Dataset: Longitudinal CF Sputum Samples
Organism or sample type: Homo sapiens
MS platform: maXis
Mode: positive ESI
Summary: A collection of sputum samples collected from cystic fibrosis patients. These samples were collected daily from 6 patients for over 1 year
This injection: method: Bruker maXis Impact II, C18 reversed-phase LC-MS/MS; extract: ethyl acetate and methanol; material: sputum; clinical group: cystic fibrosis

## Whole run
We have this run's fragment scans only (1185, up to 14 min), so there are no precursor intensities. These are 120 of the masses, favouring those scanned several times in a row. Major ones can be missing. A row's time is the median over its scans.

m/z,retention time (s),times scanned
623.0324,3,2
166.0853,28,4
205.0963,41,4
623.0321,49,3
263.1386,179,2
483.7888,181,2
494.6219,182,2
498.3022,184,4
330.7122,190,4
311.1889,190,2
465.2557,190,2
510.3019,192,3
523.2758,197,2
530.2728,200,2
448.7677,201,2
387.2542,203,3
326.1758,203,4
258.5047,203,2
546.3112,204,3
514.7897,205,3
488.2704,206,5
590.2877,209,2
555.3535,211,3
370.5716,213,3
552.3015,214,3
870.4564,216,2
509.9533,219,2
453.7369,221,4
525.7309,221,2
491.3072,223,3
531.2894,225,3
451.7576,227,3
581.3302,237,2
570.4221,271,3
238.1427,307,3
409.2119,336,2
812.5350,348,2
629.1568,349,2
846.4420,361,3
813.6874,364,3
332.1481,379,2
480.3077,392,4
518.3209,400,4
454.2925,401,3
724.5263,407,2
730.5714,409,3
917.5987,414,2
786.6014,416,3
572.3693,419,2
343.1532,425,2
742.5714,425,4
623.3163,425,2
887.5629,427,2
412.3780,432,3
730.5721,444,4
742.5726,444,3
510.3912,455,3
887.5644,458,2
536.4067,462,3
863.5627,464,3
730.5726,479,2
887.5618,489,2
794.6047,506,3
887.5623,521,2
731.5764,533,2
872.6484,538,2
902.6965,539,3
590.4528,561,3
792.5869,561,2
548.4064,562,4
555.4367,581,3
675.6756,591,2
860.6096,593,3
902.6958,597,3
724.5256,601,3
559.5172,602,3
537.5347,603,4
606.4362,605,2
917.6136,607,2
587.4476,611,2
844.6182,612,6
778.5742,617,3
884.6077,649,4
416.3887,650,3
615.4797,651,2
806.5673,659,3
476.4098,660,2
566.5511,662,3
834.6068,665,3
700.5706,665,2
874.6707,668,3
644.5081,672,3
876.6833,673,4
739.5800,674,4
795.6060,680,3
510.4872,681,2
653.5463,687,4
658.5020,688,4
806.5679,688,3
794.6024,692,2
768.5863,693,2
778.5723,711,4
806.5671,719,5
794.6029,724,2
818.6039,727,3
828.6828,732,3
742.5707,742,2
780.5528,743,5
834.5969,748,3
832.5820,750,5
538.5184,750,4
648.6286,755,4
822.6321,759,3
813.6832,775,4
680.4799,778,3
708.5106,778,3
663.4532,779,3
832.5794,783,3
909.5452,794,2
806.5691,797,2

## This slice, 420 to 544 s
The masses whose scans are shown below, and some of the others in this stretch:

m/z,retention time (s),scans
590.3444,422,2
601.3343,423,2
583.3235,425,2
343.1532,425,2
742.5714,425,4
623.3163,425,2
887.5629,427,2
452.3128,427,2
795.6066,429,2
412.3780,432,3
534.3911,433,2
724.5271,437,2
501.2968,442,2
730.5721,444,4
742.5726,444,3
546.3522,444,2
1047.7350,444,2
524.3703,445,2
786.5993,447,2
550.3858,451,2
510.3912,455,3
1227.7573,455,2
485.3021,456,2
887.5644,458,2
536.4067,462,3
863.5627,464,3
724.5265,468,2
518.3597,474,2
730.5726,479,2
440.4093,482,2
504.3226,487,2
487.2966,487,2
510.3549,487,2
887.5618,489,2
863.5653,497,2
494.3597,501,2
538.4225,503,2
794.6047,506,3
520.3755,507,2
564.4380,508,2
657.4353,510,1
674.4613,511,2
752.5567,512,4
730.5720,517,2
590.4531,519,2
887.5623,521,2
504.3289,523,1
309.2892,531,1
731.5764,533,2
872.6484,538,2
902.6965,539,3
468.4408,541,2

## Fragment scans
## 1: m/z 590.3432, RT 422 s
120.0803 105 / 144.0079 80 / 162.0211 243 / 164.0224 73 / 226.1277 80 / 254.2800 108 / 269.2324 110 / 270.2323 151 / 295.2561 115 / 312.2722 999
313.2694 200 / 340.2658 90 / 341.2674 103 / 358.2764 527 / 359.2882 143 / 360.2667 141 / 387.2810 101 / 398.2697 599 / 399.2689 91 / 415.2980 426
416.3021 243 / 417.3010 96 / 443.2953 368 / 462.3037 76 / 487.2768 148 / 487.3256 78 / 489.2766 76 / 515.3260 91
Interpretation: Likely formula C28H51N3O8S ([M+H]+, ion C28H52N3O8S+).
Peak formulas, by exact mass:
- 120.0803 C8H10N+
- 162.0211 C5H8NO3S+
- 226.1277 C8H20NO6+
- 270.2323 C20H30+•
- 340.2658 C20H38NOS+
- 341.2674 C20H37O4+
- 358.2764 C20H40NO2S+
- 359.2882 C19H39N2O4+
- 387.2810 C20H39N2O5+
- 462.3037 C23H44NO8+
- 487.3256 C26H47O8+
- 489.2766 C27H41N2O4S+
- 515.3260 C26H47N2O8+ (loss of C2H5NS)

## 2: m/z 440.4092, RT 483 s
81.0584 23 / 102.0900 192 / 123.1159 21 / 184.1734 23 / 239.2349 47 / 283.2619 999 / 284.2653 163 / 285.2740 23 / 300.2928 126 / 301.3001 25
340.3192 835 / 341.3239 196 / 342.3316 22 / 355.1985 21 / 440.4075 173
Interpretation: Best ion formula, uncertain: C27H54NO3+. A better scan would help confirm this.
Peak formulas, by exact mass:
- 102.0900 C5H12NO+
- 239.2349 C16H31O+
- 283.2619 C18H35O2+
- 340.3192 C21H42NO2+
- 440.4075 C27H54NO3+ (precursor)

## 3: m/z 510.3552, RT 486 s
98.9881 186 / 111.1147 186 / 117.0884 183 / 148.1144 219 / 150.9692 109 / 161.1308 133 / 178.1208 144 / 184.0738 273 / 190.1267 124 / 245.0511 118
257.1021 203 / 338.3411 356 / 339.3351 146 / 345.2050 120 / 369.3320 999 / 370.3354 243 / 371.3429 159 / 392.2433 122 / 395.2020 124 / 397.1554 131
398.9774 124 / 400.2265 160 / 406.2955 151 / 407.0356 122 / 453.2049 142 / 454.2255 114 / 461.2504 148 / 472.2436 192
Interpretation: The ion is C25H53NO7P+.

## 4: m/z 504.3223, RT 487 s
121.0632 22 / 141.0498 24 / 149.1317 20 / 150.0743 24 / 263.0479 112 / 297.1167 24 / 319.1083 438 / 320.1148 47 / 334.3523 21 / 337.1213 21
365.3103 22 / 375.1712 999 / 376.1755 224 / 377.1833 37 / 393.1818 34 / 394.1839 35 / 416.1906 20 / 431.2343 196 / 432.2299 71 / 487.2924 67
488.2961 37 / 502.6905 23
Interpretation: [M+NH4]+ of C29H43O4P; best candidate, uncertain: CC(C)(C)c1cc2c(c(C(C)(C)C)c1)OP(=O)(O)Oc1c(cc(C(C)(C)C)cc1C(C)(C)C)C2.
Chance of each structure for C29H43O4P [M+NH4]+:
- CC(C)(C)c1cc2c(c(C(C)(C)C)c1)OP(=O)(O)Oc1c(cc(C(C)(C)C)cc1C(C)(C)C)C2, p=0.59
- none of these, p=0.41
Peak formulas, by exact mass:
- 319.1083 C17H20O4P+
- 375.1712 C21H28O4P+
- 487.2924 C29H44O4P+ (loss of NH3)

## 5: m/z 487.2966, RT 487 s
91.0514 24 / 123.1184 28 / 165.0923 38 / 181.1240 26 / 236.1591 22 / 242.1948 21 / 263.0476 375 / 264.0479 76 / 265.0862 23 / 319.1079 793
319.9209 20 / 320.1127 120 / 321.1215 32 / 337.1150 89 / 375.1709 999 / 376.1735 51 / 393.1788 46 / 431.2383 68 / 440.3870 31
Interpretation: Elutes with scan 4, and together they fit one molecule, C29H43O4P, as [M+NH4]+ there and [M+H]+ here. [M+H]+ of C29H43O4P; best candidate, uncertain: CC(C)(C)c1cc2c(c(C(C)(C)C)c1)OP(=O)(O)Oc1c(cc(C(C)(C)C)cc1C(C)(C)C)C2. A better scan would help confirm this.
Chance of each structure for C29H43O4P [M+H]+:
- CC(C)(C)c1cc2c(c(C(C)(C)C)c1)OP(=O)(O)Oc1c(cc(C(C)(C)C)cc1C(C)(C)C)C2, p=0.53
- none of these, p=0.47
Peak formulas, by exact mass:
- 319.1079 C17H20O4P+
- 375.1709 C21H28O4P+

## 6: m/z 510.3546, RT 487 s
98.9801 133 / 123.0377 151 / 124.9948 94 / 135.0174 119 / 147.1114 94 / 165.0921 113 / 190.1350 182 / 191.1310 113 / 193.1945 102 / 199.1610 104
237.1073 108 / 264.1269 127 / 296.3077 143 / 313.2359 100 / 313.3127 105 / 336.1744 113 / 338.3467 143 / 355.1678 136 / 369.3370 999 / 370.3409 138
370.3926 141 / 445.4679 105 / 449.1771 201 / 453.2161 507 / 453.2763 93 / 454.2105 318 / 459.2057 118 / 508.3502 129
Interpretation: Best ion formula, uncertain: C25H53NO7P+.

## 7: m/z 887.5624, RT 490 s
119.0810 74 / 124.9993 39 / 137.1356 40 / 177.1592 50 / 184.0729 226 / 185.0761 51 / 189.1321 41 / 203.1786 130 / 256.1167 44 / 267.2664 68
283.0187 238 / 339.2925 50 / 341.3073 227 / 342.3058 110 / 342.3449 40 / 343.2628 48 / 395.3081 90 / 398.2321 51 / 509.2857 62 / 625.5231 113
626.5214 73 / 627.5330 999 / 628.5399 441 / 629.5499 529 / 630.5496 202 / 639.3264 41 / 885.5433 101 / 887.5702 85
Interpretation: A weak lead: PI 38:4, C47H83O13P, [M+H]+.
Peak formulas, by exact mass:
- 203.1786 C15H23+
- 267.2664 C18H35O+
- 283.0187 C8H12O9P+
- 509.2857 C24H46O9P+
- 627.5330 C41H71O4+
- 628.5399 C41H72O4+•

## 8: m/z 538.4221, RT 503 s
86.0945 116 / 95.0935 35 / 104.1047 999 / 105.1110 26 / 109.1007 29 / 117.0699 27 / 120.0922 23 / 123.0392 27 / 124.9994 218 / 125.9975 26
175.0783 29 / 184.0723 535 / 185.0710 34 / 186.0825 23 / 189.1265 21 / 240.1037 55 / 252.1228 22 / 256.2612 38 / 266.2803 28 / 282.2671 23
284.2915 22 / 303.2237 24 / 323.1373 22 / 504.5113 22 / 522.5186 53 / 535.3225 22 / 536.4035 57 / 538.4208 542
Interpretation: The ion is C28H61NO6P+. A better scan would help confirm this.

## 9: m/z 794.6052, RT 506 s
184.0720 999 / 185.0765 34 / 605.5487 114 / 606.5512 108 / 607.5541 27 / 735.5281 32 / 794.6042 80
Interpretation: A weak lead: PC O-38:5, C46H84NO7P, [M+H]+. A better scan would help confirm this.
Peak formulas, by exact mass:
- 606.5512 C35H77NO4P+
- 794.6042 C46H85NO7P+ (precursor)

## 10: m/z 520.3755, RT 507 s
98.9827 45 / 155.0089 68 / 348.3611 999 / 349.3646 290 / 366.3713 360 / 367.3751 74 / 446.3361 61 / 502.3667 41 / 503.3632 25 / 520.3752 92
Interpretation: Likely the lipid LPE O-22:2 (C27H54NO6P, [M+H]+).
Peak formulas, by exact mass:
- 98.9827 H4O4P+
- 155.0089 C3H8O5P+
- 348.3611 C24H46N+
- 366.3713 C24H48NO+
- 446.3361 C24H49NO4P+ (loss of C3H6O2)
- 520.3752 C27H55NO6P+ (precursor)

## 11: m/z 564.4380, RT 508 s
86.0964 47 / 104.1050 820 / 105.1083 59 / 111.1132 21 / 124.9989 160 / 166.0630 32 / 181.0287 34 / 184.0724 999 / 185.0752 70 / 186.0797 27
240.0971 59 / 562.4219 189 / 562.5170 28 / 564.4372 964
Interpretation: A weak lead: LPC O-22:1, C30H62NO6P, [M+H]+.
Peak formulas, by exact mass:
- 86.0964 C5H12N+
- 124.9989 C2H6O4P+
- 240.0971 C8H19NO5P+
- 564.4372 C30H63NO6P+ (precursor)

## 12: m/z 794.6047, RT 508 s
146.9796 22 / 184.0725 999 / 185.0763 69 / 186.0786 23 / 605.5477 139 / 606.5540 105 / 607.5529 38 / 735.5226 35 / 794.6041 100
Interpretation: A weak lead: PC O-38:5, C46H84NO7P, [M+H]+. A better scan would help confirm this.
Peak formulas, by exact mass:
- 605.5477 C39H73O4+
- 794.6041 C46H85NO7P+ (precursor)

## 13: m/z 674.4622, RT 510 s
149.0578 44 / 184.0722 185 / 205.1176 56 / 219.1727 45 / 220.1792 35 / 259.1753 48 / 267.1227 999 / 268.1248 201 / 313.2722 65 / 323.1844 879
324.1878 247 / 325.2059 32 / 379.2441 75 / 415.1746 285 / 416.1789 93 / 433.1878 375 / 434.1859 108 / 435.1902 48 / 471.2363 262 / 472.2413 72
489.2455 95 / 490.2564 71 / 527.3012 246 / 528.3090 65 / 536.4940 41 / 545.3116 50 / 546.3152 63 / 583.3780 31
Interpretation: Best ion formula, uncertain: C39H64NO8+. Class: Benzene and substituted derivatives. A better scan would help confirm this.
Peak formulas, by exact mass:
- 149.0578 C9H9O2+
- 219.1727 C15H23O+
- 267.1227 C17H17NO2+•
- 313.2722 C19H37O3+
- 323.1844 C18H27O5+
- 379.2441 C22H35O5+
- 489.2455 C27H37O8+

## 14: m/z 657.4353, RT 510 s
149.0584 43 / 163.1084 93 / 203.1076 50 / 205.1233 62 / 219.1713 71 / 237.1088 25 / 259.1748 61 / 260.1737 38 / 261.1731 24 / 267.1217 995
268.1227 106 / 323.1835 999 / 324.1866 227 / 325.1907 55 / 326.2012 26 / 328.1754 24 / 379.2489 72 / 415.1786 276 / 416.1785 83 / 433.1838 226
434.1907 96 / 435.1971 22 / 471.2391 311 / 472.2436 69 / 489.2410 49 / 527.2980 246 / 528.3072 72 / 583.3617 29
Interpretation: [M+H]+ of C39H60O8; best candidate, uncertain: CC(C)(C)c1cc(CCC(=O)OCC(CO)(CO)COC(=O)CCc2cc(C(C)(C)C)c(O)c(C(C)(C)C)c2)cc(C(C)(C)C)c1O. Class: Benzene and substituted derivatives.
Chance of each structure for C39H60O8 [M+H]+:
- CC(C)(C)c1cc(CCC(=O)OCC(CO)(CO)COC(=O)CCc2cc(C(C)(C)C)c(O)c(C(C)(C)C)c2)cc(C(C)(C)C)c1O, p=0.63
- CC(C)(C)c1cc(CCC(=O)OCC(C)(COC(=O)CCc2cc(C(C)(C)C)c(O)c(C(C)(C)C)c2)C(O)O)cc(C(C)(C)C)c1O, p=0.07
- none of these, p=0.30
Peak formulas, by exact mass:
- 149.0584 C9H9O2+
- 267.1217 C14H19O5+
- 323.1835 C18H27O5+
- 433.1838 C23H29O8+
- 527.2980 C31H43O7+

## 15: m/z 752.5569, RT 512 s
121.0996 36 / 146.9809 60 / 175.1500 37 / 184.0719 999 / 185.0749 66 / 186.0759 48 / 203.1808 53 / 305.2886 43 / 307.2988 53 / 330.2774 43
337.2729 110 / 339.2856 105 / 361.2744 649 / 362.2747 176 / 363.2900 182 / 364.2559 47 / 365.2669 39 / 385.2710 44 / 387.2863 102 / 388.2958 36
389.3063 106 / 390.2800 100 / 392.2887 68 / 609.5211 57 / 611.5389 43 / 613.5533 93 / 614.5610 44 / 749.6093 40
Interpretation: Best ion formula, uncertain: C41H80NNaO7P+. Class: Glycerophospholipids. Another ion of the same compound would help confirm this.
Peak formulas, by exact mass:
- 146.9809 C2H5NaO4P+
- 307.2988 C21H39O+
- 330.2774 C22H36NO+
- 337.2729 C21H37O3+
- 361.2744 C26H35N+•
- 363.2900 C26H37N+•
- 385.2710 C25H37O3+
- 387.2863 C25H39O3+
- 389.3063 C28H39N+•
- 614.5610 C37H77NO3P+

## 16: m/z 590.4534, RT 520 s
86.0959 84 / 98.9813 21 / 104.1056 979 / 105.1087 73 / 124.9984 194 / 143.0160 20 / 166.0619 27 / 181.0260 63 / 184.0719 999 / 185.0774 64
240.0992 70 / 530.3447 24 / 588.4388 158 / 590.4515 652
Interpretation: A weak lead: LPC O-24:2, C32H64NO6P, [M+H]+.
Peak formulas, by exact mass:
- 86.0959 C5H12N+
- 104.1056 C5H14NO+
- 124.9984 C2H6O4P+
- 590.4515 C32H65NO6P+ (precursor)

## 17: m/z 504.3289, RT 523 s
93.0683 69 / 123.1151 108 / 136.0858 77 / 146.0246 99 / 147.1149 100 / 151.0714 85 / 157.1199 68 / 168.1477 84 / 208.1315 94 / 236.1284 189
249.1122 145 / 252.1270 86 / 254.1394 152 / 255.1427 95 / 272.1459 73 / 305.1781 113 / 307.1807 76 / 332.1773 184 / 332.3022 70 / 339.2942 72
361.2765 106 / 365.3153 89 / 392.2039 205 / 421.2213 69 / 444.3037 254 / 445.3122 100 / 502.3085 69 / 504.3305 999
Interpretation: Precursor loses C2H4O2 to 444.3037. By mass alone: 168.1477 C9H18N3+, 147.1149 C11H15+, 136.0858 C7H10N3+, 123.1151 C9H15+, 93.0683 C7H9+.

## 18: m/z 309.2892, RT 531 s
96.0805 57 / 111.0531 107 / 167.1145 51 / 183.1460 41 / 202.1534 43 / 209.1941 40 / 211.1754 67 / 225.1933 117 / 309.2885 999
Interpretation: Best ion formula, uncertain: C19H37N2O+.

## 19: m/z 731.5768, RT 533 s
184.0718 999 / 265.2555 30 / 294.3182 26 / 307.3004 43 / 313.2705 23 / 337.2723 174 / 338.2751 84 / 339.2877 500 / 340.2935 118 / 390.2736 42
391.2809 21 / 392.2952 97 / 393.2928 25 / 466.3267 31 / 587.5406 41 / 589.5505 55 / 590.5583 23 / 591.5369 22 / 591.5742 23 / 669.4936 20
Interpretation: The ion is C41H81NO7P+. Class: Glycerophospholipids. The selected precursor is its M+1 isotope peak.

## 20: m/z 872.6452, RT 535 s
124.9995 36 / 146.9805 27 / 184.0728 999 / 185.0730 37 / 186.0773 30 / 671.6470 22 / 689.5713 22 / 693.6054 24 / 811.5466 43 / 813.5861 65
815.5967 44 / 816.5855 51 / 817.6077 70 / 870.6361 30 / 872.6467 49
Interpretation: Best ion formula, uncertain: C50H92NNaO7P+. Class: Glycerophospholipids. Another ion of the same compound would help confirm this.
Peak formulas, by exact mass:
- 816.5855 C46H84NNaO7P+ (loss of C4H8)
- 817.6077 C49H86O7P+
- 872.6467 C50H92NNaO7P+ (precursor)

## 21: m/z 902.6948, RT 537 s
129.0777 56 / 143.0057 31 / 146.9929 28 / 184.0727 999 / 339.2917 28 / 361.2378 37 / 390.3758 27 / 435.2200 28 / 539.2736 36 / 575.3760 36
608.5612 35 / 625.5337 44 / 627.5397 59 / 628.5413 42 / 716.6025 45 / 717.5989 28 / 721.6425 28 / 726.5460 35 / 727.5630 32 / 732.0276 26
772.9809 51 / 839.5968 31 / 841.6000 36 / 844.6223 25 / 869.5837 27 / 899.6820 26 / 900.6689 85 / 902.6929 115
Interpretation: A weak lead: PC O-46:7, C54H96NO7P, [M+H]+. A better scan would help confirm this.
Peak formulas, by exact mass:
- 628.5413 C37H75NO4P+
- 902.6929 C54H97NO7P+ (precursor)

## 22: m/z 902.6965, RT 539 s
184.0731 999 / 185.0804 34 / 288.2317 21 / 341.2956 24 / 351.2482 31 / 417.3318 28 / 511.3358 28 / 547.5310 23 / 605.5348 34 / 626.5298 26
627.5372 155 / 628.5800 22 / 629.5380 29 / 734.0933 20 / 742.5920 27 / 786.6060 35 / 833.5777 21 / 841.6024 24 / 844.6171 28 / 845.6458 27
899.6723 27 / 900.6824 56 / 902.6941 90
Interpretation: Best ion formula, uncertain: C54H97NO7P+.

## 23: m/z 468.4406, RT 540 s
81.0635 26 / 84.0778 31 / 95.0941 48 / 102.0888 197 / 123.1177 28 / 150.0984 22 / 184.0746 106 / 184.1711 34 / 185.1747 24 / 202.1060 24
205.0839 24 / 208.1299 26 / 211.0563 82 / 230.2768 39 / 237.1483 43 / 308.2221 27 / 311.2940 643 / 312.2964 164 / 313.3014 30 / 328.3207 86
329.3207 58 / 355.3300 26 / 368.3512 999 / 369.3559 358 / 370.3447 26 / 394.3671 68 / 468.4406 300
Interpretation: [M+H]+ of C29H57NO3; a weak lead is CCCCCCCCCCCCCCCCCC(=O)OCCN1C(C)(C)CC(O)CC1(C)C or something close to it. Class: Fatty Acyls. A better scan would help confirm this.
Peak formulas, by exact mass:
- 368.3512 C23H46NO2+
- 394.3671 C25H48NO2+ (loss of C4H10O)
- 468.4406 C29H58NO3+ (precursor)

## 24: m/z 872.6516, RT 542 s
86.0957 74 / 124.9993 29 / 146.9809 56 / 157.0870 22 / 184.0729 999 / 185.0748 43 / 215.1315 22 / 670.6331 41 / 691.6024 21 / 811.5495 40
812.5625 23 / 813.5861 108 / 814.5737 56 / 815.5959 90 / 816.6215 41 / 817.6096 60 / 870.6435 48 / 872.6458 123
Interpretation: Best ion formula, uncertain: C52H91NO7P+. A better scan would help confirm this.
Peak formulas, by exact mass:
- 86.0957 C5H12N+
- 816.6215 C49H87NO6P+ (loss of C3H4O)
- 872.6458 C52H91NO7P+ (precursor)

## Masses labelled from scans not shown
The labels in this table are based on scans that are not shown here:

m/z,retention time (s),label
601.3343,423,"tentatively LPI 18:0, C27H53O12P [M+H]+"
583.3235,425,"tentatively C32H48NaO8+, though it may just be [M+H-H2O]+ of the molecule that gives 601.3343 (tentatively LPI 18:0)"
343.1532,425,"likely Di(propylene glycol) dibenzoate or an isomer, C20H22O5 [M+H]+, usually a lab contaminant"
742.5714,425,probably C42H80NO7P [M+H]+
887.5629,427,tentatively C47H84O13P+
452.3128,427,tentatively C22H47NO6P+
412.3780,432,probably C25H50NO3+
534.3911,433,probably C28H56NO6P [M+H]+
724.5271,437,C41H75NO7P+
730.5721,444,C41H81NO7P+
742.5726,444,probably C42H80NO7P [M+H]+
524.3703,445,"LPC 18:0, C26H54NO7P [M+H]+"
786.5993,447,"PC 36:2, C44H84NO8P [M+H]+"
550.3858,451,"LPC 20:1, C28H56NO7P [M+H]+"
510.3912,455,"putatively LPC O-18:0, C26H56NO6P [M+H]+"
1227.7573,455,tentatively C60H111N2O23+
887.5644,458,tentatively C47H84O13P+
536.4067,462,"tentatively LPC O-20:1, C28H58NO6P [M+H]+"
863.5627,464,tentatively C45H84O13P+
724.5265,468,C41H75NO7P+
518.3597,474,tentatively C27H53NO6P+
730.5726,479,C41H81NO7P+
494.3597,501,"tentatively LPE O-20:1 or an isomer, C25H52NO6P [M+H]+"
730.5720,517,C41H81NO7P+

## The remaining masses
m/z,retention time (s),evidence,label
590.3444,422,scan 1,probably C28H51N3O8S [M+H]+
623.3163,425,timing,probably [M+Na]+ of the molecule that gives 601.3343 (tentatively LPI 18:0)
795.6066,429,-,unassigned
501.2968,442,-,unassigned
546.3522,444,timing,probably [M+Na]+ of the molecule that gives 524.3703 (LPC 18:0)
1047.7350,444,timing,probably [2M+H]+ of the molecule that gives 524.3703 (LPC 18:0)
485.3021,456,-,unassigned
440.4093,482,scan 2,tentatively C27H54NO3+
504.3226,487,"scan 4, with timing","probably [M+NH4]+ of the molecule that gives 487.2966 (C29H43O4P), usually a lab contaminant"
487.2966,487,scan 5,"tentatively CC(C)(C)c1cc2c(c(C(C)(C)C)c1)OP(=O)(O)Oc1c(cc(C(C)(C)C)cc1C(C)(C)C)C2, C29H43O4P [M+H]+, usually a lab contaminant"
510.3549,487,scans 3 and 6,probably C25H53NO7P+
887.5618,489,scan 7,"tentatively PI 38:4, C47H83O13P [M+H]+"
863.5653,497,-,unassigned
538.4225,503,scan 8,probably C28H61NO6P+
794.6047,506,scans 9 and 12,"tentatively PC O-38:5, C46H84NO7P [M+H]+"
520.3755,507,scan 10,"likely LPE O-22:2, C27H54NO6P [M+H]+"
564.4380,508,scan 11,"tentatively LPC O-22:1, C30H62NO6P [M+H]+"
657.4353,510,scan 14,"tentatively CC(C)(C)c1cc(CCC(=O)OCC(CO)(CO)COC(=O)CCc2cc(C(C)(C)C)c(O)c(C(C)(C)C)c2)cc(C(C)(C)C)c1O, C39H60O8 [M+H]+, usually a lab contaminant"
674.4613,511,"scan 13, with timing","probably [M+NH4]+ of the molecule that gives 657.4353 (C39H60O8), usually a lab contaminant"
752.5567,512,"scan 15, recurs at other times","tentatively C41H80NNaO7P+ (perhaps background, or a peak's tail)"
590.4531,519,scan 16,"tentatively LPC O-24:2, C32H64NO6P [M+H]+"
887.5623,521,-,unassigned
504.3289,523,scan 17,unassigned
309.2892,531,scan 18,tentatively C19H37N2O+
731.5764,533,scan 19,perhaps an isotope peak of C41H81NO7P+
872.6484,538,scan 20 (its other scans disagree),tentatively C50H92NNaO7P+
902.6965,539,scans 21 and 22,"tentatively PC O-46:7, C54H96NO7P [M+H]+"
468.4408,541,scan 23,"tentatively CCCCCCCCCCCCCCCCCC(=O)OCCN1C(C)(C)CC(O)CC1(C)C or an isomer, C29H57NO3 [M+H]+, usually a lab contaminant"

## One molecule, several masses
- At 423 s, 2 masses probably come from one molecule, tentatively LPI 18:0 (C27H53O12P): 601.3343 [M+H]+ and 623.3163 [M+Na]+.
- At 445 s, 3 masses probably come from one molecule, LPC 18:0 (C26H54NO7P): 524.3703 [M+H]+, 546.3522 [M+Na]+ and 1047.7350 [2M+H]+.
- At 487 s, 2 masses probably come from one molecule, tentatively CC(C)(C)c1cc2c(c(C(C)(C)C)c1)OP(=O)(O)Oc1c(cc(C(C)(C)C)cc1C(C)(C)C)C2 (C29H43O4P), usually a lab contaminant: 487.2966 [M+H]+ and 504.3226 [M+NH4]+.
- At 510 s, 2 masses probably come from one molecule, tentatively CC(C)(C)c1cc(CCC(=O)OCC(CO)(CO)COC(=O)CCc2cc(C(C)(C)C)c(O)c(C(C)(C)C)c2)cc(C(C)(C)C)c1O (C39H60O8), usually a lab contaminant: 657.4353 [M+H]+ and 674.4613 [M+NH4]+.